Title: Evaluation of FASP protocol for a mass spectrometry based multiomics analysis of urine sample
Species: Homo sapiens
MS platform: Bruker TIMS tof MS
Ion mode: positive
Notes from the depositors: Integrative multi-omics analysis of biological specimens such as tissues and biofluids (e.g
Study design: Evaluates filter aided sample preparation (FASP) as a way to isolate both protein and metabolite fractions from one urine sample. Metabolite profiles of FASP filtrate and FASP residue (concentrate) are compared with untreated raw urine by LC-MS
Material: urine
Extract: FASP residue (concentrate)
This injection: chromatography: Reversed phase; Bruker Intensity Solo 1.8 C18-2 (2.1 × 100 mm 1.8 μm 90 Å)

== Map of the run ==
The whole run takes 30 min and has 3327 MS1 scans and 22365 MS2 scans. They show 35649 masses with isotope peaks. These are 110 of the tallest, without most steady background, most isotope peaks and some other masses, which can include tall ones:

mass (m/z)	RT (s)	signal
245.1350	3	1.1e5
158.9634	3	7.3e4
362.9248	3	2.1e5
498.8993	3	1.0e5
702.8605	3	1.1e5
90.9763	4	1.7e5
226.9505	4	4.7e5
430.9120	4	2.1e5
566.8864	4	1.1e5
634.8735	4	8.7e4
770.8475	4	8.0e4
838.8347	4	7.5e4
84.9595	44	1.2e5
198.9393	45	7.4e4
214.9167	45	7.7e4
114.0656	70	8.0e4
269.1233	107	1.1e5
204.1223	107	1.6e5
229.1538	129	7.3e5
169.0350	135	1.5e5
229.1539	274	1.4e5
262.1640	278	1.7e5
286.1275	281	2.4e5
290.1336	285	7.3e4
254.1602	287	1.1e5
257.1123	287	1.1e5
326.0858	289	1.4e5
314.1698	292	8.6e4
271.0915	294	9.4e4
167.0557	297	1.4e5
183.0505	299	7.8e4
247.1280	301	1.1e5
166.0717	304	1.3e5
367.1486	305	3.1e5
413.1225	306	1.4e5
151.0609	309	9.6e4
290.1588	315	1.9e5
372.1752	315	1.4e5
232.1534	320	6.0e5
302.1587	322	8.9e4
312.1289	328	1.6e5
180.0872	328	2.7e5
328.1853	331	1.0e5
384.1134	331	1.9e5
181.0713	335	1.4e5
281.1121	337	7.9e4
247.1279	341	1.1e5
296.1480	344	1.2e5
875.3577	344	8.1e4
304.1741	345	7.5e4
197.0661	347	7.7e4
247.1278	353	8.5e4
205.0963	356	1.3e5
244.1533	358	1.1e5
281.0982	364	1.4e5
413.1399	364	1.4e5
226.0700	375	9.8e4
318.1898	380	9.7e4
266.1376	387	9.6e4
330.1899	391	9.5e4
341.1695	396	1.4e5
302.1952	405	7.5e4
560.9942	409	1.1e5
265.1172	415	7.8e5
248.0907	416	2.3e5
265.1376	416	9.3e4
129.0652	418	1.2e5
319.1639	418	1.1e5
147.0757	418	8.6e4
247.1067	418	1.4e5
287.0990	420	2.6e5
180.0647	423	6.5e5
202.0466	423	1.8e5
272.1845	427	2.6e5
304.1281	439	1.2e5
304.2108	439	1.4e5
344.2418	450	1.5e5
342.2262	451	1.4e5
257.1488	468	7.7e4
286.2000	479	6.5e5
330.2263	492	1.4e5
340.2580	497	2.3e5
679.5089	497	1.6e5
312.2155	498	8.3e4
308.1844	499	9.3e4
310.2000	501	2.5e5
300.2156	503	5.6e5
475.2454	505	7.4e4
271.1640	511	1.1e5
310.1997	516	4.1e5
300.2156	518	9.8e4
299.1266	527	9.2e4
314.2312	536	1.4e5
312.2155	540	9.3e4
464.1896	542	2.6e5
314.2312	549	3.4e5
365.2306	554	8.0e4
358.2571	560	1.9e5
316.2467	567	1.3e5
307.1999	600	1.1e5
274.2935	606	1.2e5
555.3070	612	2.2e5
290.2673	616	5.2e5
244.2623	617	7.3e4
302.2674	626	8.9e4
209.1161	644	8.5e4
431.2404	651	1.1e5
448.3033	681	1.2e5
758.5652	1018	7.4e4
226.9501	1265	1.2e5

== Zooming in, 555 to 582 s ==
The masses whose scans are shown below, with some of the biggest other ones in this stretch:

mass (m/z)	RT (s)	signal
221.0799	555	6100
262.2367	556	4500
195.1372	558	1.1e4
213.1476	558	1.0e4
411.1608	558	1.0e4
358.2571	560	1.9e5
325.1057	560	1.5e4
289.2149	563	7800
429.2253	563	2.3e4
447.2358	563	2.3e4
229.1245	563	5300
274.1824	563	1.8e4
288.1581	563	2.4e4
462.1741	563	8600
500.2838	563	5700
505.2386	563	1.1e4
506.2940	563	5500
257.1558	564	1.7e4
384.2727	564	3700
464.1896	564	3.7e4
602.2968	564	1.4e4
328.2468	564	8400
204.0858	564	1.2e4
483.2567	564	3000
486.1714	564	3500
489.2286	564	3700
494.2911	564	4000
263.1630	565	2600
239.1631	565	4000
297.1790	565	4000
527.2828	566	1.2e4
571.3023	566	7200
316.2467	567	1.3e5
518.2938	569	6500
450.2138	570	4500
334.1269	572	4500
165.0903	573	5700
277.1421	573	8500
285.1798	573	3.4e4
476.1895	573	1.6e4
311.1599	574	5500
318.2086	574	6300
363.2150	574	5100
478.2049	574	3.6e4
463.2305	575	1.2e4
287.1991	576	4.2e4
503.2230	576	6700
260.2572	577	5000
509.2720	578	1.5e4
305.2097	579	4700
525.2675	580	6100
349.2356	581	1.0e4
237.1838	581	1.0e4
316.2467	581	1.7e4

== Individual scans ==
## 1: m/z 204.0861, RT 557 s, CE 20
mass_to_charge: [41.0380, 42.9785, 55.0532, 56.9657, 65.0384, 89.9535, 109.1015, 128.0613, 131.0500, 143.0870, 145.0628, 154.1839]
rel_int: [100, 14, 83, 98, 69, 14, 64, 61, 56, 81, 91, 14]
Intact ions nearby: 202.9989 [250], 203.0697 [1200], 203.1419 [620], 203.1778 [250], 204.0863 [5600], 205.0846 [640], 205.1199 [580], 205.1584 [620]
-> Small ions: 65.0384 C5H5+, 41.0380 C3H5+.

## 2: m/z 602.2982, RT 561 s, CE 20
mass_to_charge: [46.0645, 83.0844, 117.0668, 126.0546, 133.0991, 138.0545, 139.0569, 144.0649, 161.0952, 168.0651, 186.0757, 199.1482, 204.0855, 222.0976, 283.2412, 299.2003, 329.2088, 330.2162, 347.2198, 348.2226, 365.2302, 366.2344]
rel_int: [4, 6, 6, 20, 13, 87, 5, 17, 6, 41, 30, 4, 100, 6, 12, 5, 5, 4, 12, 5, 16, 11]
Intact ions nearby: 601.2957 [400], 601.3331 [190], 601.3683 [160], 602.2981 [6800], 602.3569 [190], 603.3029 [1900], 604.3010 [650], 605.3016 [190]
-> Best ion formula, uncertain: C29H48NO10S+.
Assigned peaks:
- 365.2302: C21H33O5+
- 347.2198: C21H31O4+
- 329.2088: C21H29O3+
- 299.2003: C20H27O2+
- 283.2412: C21H31+
- 204.0855: C8H14NO5+
- 199.1482: C15H19+
- 186.0757: C8H12NO4+
- 168.0651: C8H10NO3+
- 161.0952: C11H13O+
- 144.0649: C6H10NO3+
- 138.0545: C7H8NO2+
- 126.0546: C6H8NO2+
- 83.0844: C6H11+
- 46.0645: C2H8N+

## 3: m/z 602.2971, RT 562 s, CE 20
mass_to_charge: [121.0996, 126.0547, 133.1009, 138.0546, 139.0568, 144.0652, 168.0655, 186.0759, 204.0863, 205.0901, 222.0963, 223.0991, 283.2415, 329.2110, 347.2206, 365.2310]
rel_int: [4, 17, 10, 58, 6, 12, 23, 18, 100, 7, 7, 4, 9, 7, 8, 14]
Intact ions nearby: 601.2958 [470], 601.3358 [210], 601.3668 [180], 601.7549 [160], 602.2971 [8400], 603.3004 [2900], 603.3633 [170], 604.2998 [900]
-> Best ion formula, uncertain: C29H48NO10S+.
Assigned peaks:
- 365.2310: C21H33O5+
- 347.2206: C21H31O4+
- 329.2110: C21H29O3+
- 283.2415: C21H31+
- 223.0991: C9H19O4S+
- 222.0963: C8H16NO6+
- 204.0863: C8H14NO5+
- 186.0759: C8H12NO4+
- 168.0655: C8H10NO3+
- 144.0652: C6H10NO3+
- 138.0546: C7H8NO2+
- 133.1009: C10H13+
- 126.0547: C6H8NO2+

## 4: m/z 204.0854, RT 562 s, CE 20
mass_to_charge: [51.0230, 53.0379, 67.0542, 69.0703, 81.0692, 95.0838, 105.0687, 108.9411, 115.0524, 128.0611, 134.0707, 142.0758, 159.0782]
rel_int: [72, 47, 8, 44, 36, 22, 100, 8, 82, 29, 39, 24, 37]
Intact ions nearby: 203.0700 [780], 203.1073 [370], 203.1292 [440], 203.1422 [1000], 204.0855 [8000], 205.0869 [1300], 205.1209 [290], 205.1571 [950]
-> Small ions: 134.0707 C7H8N3+, 67.0542 C5H7+, 53.0379 C4H5+, 51.0230 C4H3+.

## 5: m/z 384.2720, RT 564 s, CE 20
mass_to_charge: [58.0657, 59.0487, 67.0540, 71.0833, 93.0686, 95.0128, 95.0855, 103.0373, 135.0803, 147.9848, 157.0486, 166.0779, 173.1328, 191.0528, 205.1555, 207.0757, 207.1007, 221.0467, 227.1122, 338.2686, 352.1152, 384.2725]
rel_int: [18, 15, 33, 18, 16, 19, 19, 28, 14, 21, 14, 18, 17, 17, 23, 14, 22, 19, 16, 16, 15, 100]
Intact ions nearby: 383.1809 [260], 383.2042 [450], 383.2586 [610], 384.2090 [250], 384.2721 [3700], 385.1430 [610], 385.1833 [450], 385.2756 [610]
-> Best ion formula, uncertain: C21H38NO5+.

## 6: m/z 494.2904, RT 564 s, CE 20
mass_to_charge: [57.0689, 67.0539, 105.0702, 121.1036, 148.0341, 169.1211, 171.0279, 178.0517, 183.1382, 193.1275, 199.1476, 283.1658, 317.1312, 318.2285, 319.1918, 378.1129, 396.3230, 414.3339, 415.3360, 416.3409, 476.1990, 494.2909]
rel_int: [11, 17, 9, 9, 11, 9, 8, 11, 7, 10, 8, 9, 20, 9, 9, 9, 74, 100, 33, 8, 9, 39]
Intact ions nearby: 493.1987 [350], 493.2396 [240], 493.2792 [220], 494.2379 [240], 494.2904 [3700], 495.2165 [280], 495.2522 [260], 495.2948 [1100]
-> Losses from the precursor: SO3 to 414.3339. Small ions: 67.0539 C5H7+.

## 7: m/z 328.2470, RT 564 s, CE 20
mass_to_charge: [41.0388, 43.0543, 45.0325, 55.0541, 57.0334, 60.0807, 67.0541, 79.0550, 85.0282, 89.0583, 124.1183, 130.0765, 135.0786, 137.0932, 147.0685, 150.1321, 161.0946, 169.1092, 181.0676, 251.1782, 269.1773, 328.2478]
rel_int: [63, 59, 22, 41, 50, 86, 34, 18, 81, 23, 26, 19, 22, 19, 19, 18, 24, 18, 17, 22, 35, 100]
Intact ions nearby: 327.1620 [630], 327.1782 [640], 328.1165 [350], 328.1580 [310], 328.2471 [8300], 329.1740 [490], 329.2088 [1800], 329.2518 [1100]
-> Likely the lipid CAR 11:1 (C18H33NO4, [M+H]+).
Assigned peaks:
- 328.2478: precursor
- 161.0946: C11H13O+
- 130.0765: C10H10+•
- 85.0282: C4H5O2+
- 67.0541: C5H7+
- 60.0807: C3H10N+
- 57.0334: C3H5O+
- 55.0541: C4H7+
- 45.0325: C2H5O+
- 43.0543: C3H7+
- 41.0388: C3H5+

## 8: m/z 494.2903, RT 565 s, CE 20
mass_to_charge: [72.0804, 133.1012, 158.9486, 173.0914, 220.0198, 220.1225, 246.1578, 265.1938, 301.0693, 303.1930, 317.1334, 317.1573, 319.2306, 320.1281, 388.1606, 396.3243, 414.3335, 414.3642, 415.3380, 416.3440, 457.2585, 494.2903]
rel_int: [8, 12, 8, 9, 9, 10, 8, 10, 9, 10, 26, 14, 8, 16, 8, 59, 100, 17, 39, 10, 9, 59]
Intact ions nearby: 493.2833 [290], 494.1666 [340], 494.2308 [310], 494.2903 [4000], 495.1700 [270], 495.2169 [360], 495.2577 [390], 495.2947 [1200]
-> Losses from the precursor: SO3 to 414.3335. Small ions: 173.0914 C7H13N2O3+, 133.1012 C10H13+, 72.0804 C4H10N+.

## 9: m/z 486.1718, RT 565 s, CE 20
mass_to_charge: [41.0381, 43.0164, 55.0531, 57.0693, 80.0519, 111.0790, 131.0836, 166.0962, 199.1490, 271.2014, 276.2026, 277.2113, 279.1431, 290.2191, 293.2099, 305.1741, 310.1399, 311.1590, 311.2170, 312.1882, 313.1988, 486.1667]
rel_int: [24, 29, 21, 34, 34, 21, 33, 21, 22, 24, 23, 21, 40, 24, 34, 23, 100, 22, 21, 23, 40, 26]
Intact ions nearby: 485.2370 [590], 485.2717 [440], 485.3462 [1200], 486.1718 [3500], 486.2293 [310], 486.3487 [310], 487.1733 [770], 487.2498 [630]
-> Likely formula C23H29NO9 ([M+Na]+, ion C23H29NNaO9+). This ion alone may not settle the call.
Assigned peaks:
- 486.1667: precursor
- 310.1399: C17H21NNaO3+
- 305.1741: C18H25O4+
- 279.1431: C12H23O7+
- 111.0790: C7H11O+
- 57.0693: C4H9+
- 55.0531: C4H7+
- 41.0381: C3H5+

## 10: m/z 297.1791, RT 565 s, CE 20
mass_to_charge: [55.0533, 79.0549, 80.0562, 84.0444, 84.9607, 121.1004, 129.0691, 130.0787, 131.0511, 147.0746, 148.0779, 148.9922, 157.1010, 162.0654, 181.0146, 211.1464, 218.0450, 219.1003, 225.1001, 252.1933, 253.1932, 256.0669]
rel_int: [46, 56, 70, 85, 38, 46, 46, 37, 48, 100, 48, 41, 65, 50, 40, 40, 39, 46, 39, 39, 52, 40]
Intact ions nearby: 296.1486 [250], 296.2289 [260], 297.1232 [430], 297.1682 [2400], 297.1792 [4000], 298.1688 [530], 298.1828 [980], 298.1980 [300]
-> Best ion formula, uncertain: C15H25N2O4+. The call may need more than this one scan.

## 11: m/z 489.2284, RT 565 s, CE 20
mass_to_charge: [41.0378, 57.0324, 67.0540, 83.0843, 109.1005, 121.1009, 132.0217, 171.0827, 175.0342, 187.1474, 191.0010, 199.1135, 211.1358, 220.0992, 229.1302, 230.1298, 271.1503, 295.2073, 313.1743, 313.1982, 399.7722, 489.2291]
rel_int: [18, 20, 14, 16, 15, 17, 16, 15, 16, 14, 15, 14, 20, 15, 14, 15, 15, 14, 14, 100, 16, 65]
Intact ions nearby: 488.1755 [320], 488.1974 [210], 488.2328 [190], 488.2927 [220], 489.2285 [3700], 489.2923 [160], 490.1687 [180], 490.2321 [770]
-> Losses from the precursor: C6H8O6 to 313.1982. Small ions: 121.1009 C9H13+, 109.1005 C8H13+, 67.0540 C5H7+, 41.0378 C3H5+.

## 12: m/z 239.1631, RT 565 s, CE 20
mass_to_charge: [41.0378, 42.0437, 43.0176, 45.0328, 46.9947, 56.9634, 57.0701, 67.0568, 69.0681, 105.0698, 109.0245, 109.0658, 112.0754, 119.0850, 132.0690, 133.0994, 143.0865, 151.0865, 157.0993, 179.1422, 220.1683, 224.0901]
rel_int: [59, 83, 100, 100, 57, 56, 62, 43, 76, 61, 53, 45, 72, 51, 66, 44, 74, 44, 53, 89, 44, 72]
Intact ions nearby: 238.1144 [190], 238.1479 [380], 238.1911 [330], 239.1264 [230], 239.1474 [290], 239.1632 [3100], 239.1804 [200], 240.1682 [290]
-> Best ion formula, uncertain: C14H23O3+. Some main peaks are unassigned, so the spectrum may be mixed.

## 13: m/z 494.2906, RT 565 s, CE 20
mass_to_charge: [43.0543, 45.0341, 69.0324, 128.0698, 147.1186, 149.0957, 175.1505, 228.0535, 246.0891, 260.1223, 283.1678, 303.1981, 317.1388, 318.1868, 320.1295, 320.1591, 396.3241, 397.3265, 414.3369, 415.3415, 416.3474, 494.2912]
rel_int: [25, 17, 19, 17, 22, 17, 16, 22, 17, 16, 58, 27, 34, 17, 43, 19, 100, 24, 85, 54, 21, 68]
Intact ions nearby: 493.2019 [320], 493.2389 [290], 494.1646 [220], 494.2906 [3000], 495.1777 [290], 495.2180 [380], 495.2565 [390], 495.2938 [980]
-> Small ions: 149.0957 C10H13O+, 128.0698 C6H10NO2+, 43.0543 C3H7+.

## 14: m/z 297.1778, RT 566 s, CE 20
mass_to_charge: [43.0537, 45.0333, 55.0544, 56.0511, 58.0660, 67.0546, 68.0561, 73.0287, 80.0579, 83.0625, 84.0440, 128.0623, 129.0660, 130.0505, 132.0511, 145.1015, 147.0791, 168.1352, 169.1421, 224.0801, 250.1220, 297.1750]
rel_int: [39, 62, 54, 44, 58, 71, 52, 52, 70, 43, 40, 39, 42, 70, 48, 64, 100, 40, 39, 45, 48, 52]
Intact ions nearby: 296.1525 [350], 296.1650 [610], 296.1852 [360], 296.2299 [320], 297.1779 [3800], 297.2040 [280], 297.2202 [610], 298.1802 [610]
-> Losses from the precursor: C5H7NO3 to 168.1352. Small ions: 129.0660 C5H9N2O2+, 84.0440 C4H6NO+, 73.0287 C3H5O2+, 67.0546 C5H7+, 55.0544 C4H7+, 45.0333 C2H5O+, 43.0537 C3H7+. Commonly read as 84.0440 (glutamate or glutamine fragment), though other structures fit.

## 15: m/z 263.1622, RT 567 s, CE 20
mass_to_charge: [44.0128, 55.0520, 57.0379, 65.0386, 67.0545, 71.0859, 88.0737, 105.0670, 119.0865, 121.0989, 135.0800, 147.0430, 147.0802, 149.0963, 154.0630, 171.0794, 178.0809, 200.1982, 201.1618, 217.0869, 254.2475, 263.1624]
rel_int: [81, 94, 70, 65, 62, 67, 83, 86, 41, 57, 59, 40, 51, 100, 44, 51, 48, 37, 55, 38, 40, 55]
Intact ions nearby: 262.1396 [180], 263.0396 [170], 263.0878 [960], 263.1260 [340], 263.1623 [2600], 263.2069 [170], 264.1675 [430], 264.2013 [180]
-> Small ions: 135.0800 C9H11O+, 71.0859 C5H11+, 67.0545 C5H7+, 65.0386 C5H5+.

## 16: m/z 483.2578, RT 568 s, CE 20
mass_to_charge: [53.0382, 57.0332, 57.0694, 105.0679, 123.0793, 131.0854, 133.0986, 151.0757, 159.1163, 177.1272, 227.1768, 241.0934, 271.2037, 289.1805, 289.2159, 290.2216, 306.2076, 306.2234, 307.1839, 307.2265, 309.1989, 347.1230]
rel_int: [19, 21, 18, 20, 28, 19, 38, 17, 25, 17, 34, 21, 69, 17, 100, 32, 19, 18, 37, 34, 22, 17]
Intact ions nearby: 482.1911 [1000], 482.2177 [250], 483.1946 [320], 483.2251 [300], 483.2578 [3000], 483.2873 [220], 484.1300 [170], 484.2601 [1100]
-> Best ion formula, uncertain: C25H39O9+. This ion alone may not settle the call.
Assigned peaks:
- 307.2265: C19H31O3+
- 289.2159: C19H29O2+
- 271.2037: C19H27O+
- 177.1272: C12H17O+
- 159.1163: C12H15+
- 151.0757: C9H11O2+
- 131.0854: C10H11+
- 123.0793: C8H11O+
- 57.0694: C4H9+
- 57.0332: C3H5O+
- 53.0382: C4H5+

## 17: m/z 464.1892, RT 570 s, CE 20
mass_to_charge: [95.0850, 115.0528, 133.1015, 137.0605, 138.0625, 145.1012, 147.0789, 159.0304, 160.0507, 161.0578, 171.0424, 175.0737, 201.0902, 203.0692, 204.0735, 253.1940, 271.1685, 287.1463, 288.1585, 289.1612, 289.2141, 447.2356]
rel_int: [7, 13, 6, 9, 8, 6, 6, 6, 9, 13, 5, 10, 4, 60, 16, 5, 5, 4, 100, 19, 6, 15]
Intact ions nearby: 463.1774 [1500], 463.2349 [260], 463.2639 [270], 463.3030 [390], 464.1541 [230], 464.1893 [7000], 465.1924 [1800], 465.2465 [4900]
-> Comes out with scan 9, and together they fit one molecule, C23H29NO9, as [M+Na]+ there and [M+H]+ here. So this ion is probably C23H30NO9+.
Assigned peaks:
- 288.1585: C17H22NO3+
- 271.1685: C18H23O2+
- 253.1940: C19H25+
- 203.0692: C12H11O3+
- 201.0902: C13H13O2+
- 175.0737: C11H11O2+
- 171.0424: C11H7O2+
- 147.0789: C10H11O+
- 145.1012: C11H13+
- 133.1015: C10H13+
- 115.0528: C9H7+
- 95.0850: C7H11+
Candidates for C23H29NO9 [M+H]+, with the chance of each:
- COc1cc(C=CC=CC(=O)N2CCCCC2)ccc1OC1OC(C(=O)O)C(O)C(O)C1O (in silico), p=19%
- not listed, p=81%

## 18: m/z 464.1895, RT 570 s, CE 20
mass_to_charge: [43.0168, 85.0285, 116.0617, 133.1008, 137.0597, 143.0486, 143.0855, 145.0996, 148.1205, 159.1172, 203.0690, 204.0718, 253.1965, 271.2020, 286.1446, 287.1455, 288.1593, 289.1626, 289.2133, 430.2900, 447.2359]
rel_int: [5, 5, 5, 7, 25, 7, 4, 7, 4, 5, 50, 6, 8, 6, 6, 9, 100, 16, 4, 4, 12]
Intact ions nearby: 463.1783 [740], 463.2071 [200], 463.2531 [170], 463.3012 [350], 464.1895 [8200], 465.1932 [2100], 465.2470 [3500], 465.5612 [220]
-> Comes out with scan 9, and the two masses fit one molecule, C23H29NO9, as [M+Na]+ there and [M+H]+ here. The ion is then C23H30NO9+.
Assigned peaks:
- 288.1593: C17H22NO3+
- 203.0690: C12H11O3+
- 159.1172: C12H15+
- 145.0996: C11H13+
- 143.0855: C11H11+
- 143.0486: C10H7O+
- 137.0597: C8H9O2+
- 133.1008: C10H13+
- 85.0285: C4H5O2+
- 43.0168: C2H3O+
Candidates for C23H29NO9 [M+H]+, with the chance of each:
- COc1cc(C=CC=CC(=O)N2CCCCC2)ccc1OC1OC(C(=O)O)C(O)C(O)C1O (in silico), p=20%
- not listed, p=80%

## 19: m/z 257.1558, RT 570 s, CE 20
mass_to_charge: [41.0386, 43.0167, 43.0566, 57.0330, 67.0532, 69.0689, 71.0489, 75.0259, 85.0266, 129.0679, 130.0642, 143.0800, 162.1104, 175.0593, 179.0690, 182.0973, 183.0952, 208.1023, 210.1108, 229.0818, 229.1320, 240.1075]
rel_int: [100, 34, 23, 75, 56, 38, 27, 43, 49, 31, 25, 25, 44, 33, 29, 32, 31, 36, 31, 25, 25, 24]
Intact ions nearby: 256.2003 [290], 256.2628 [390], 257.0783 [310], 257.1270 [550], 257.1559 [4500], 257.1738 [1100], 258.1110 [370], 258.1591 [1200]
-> Best ion formula, uncertain: C14H25O2S+. This ion alone may not settle the call. Some main peaks are unassigned, so the spectrum may be mixed.

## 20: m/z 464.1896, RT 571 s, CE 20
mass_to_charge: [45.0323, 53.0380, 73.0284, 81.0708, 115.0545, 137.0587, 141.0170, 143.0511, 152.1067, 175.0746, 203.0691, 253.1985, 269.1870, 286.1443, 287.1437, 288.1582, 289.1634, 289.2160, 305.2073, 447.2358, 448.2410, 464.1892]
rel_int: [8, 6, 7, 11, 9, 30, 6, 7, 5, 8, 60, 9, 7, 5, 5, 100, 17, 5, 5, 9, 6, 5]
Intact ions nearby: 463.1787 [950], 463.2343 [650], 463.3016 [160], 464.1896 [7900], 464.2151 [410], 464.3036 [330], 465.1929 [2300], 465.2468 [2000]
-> Elutes with scan 9, and the two masses fit one molecule, C23H29NO9, as [M+Na]+ there and [M+H]+ here. The ion is then C23H30NO9+.
Assigned peaks:
- 464.1892: precursor
- 288.1582: C17H22NO3+
- 203.0691: C12H11O3+
- 175.0746: C11H11O2+
- 152.1067: C9H14NO+
- 141.0170: C6H5O4+
- 137.0587: C8H9O2+
- 115.0545: C9H7+
- 73.0284: C3H5O2+
- 53.0380: C4H5+
Candidates for C23H29NO9 [M+H]+, with the chance of each:
- COc1cc(C=CC=CC(=O)N2CCCCC2)ccc1OC1OC(C(=O)O)C(O)C(O)C1O (in silico), p=19%
- not listed, p=81%

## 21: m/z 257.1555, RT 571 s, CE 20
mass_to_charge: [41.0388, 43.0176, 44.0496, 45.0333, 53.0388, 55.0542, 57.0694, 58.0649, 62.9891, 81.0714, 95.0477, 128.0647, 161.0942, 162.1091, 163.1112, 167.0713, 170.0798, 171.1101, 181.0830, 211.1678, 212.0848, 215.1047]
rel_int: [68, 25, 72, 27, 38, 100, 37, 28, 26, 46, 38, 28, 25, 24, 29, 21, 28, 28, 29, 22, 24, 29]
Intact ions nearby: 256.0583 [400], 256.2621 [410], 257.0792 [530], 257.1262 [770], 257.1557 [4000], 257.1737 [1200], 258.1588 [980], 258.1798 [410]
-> Best ion formula, uncertain: C14H25O2S+. This ion alone may not settle the call.

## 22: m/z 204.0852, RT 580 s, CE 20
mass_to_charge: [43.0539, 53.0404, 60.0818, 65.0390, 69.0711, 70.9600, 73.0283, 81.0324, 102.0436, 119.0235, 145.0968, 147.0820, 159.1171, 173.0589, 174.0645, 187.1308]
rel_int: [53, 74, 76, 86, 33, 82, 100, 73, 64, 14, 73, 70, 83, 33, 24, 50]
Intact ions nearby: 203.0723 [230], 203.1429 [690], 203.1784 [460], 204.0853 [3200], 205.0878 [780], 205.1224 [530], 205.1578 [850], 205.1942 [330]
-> Small ions: 73.0283 C3H5O2+, 65.0390 C5H5+, 43.0539 C3H7+.

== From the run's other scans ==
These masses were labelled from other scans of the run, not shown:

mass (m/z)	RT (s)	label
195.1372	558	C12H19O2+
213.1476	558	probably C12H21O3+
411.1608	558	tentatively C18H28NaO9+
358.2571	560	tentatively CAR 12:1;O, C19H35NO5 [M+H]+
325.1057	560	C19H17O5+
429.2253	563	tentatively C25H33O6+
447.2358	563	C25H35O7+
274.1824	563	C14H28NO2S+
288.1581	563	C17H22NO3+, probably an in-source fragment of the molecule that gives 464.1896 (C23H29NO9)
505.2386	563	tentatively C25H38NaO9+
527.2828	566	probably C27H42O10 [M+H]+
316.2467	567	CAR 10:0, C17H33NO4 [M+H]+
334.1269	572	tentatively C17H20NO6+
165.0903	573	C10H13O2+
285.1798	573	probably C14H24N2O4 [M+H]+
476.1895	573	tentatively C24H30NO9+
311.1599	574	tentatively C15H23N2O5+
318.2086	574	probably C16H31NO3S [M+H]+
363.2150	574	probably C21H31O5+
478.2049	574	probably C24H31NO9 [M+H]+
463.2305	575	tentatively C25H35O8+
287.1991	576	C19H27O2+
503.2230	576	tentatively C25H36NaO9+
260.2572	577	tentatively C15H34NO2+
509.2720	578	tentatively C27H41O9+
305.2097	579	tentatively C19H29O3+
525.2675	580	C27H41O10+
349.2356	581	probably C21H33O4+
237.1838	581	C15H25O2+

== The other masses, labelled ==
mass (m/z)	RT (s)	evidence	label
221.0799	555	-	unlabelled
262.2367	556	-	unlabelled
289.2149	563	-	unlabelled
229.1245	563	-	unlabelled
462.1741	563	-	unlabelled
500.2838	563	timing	probably [M+NH4]+ of the molecule that gives 505.2386 (tentatively C25H38O9)
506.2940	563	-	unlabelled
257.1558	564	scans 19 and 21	tentatively C14H25O2S+ (the spectrum may be mixed)
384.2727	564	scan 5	tentatively C21H38NO5+
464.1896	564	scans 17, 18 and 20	probably C23H29NO9 [M+H]+
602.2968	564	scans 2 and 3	tentatively C29H48NO10S+
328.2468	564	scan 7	likely CAR 11:1, C18H33NO4 [M+H]+
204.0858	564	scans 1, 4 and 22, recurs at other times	unlabelled (perhaps background, or a peak's tail)
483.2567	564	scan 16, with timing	probably [M+H]+ of the molecule that gives 505.2386 (tentatively C25H38O9)
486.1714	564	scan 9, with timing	probably [M+Na]+ of the molecule that gives 464.1896 (C23H29NO9)
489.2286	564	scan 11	unlabelled
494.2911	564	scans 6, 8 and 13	unlabelled
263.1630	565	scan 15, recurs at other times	unlabelled (perhaps background, or a peak's tail)
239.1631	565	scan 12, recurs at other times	tentatively C14H23O3+ (the spectrum may be mixed) (perhaps background, or a peak's tail)
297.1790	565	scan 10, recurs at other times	tentatively C15H25N2O4+ (perhaps background, or a peak's tail)
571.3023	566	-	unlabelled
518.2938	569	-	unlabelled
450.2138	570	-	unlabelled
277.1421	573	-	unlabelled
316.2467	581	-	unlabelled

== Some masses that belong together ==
- At 563 s, 3 masses probably come from one molecule, C25H38O9: 505.2386 [M+Na]+, 483.2567 [M+H]+ and 500.2838 [M+NH4]+.
- At 564 s, 3 masses probably come from one molecule, C23H29NO9: 464.1896 [M+H]+, 486.1714 [M+Na]+ and 288.1581 fragment.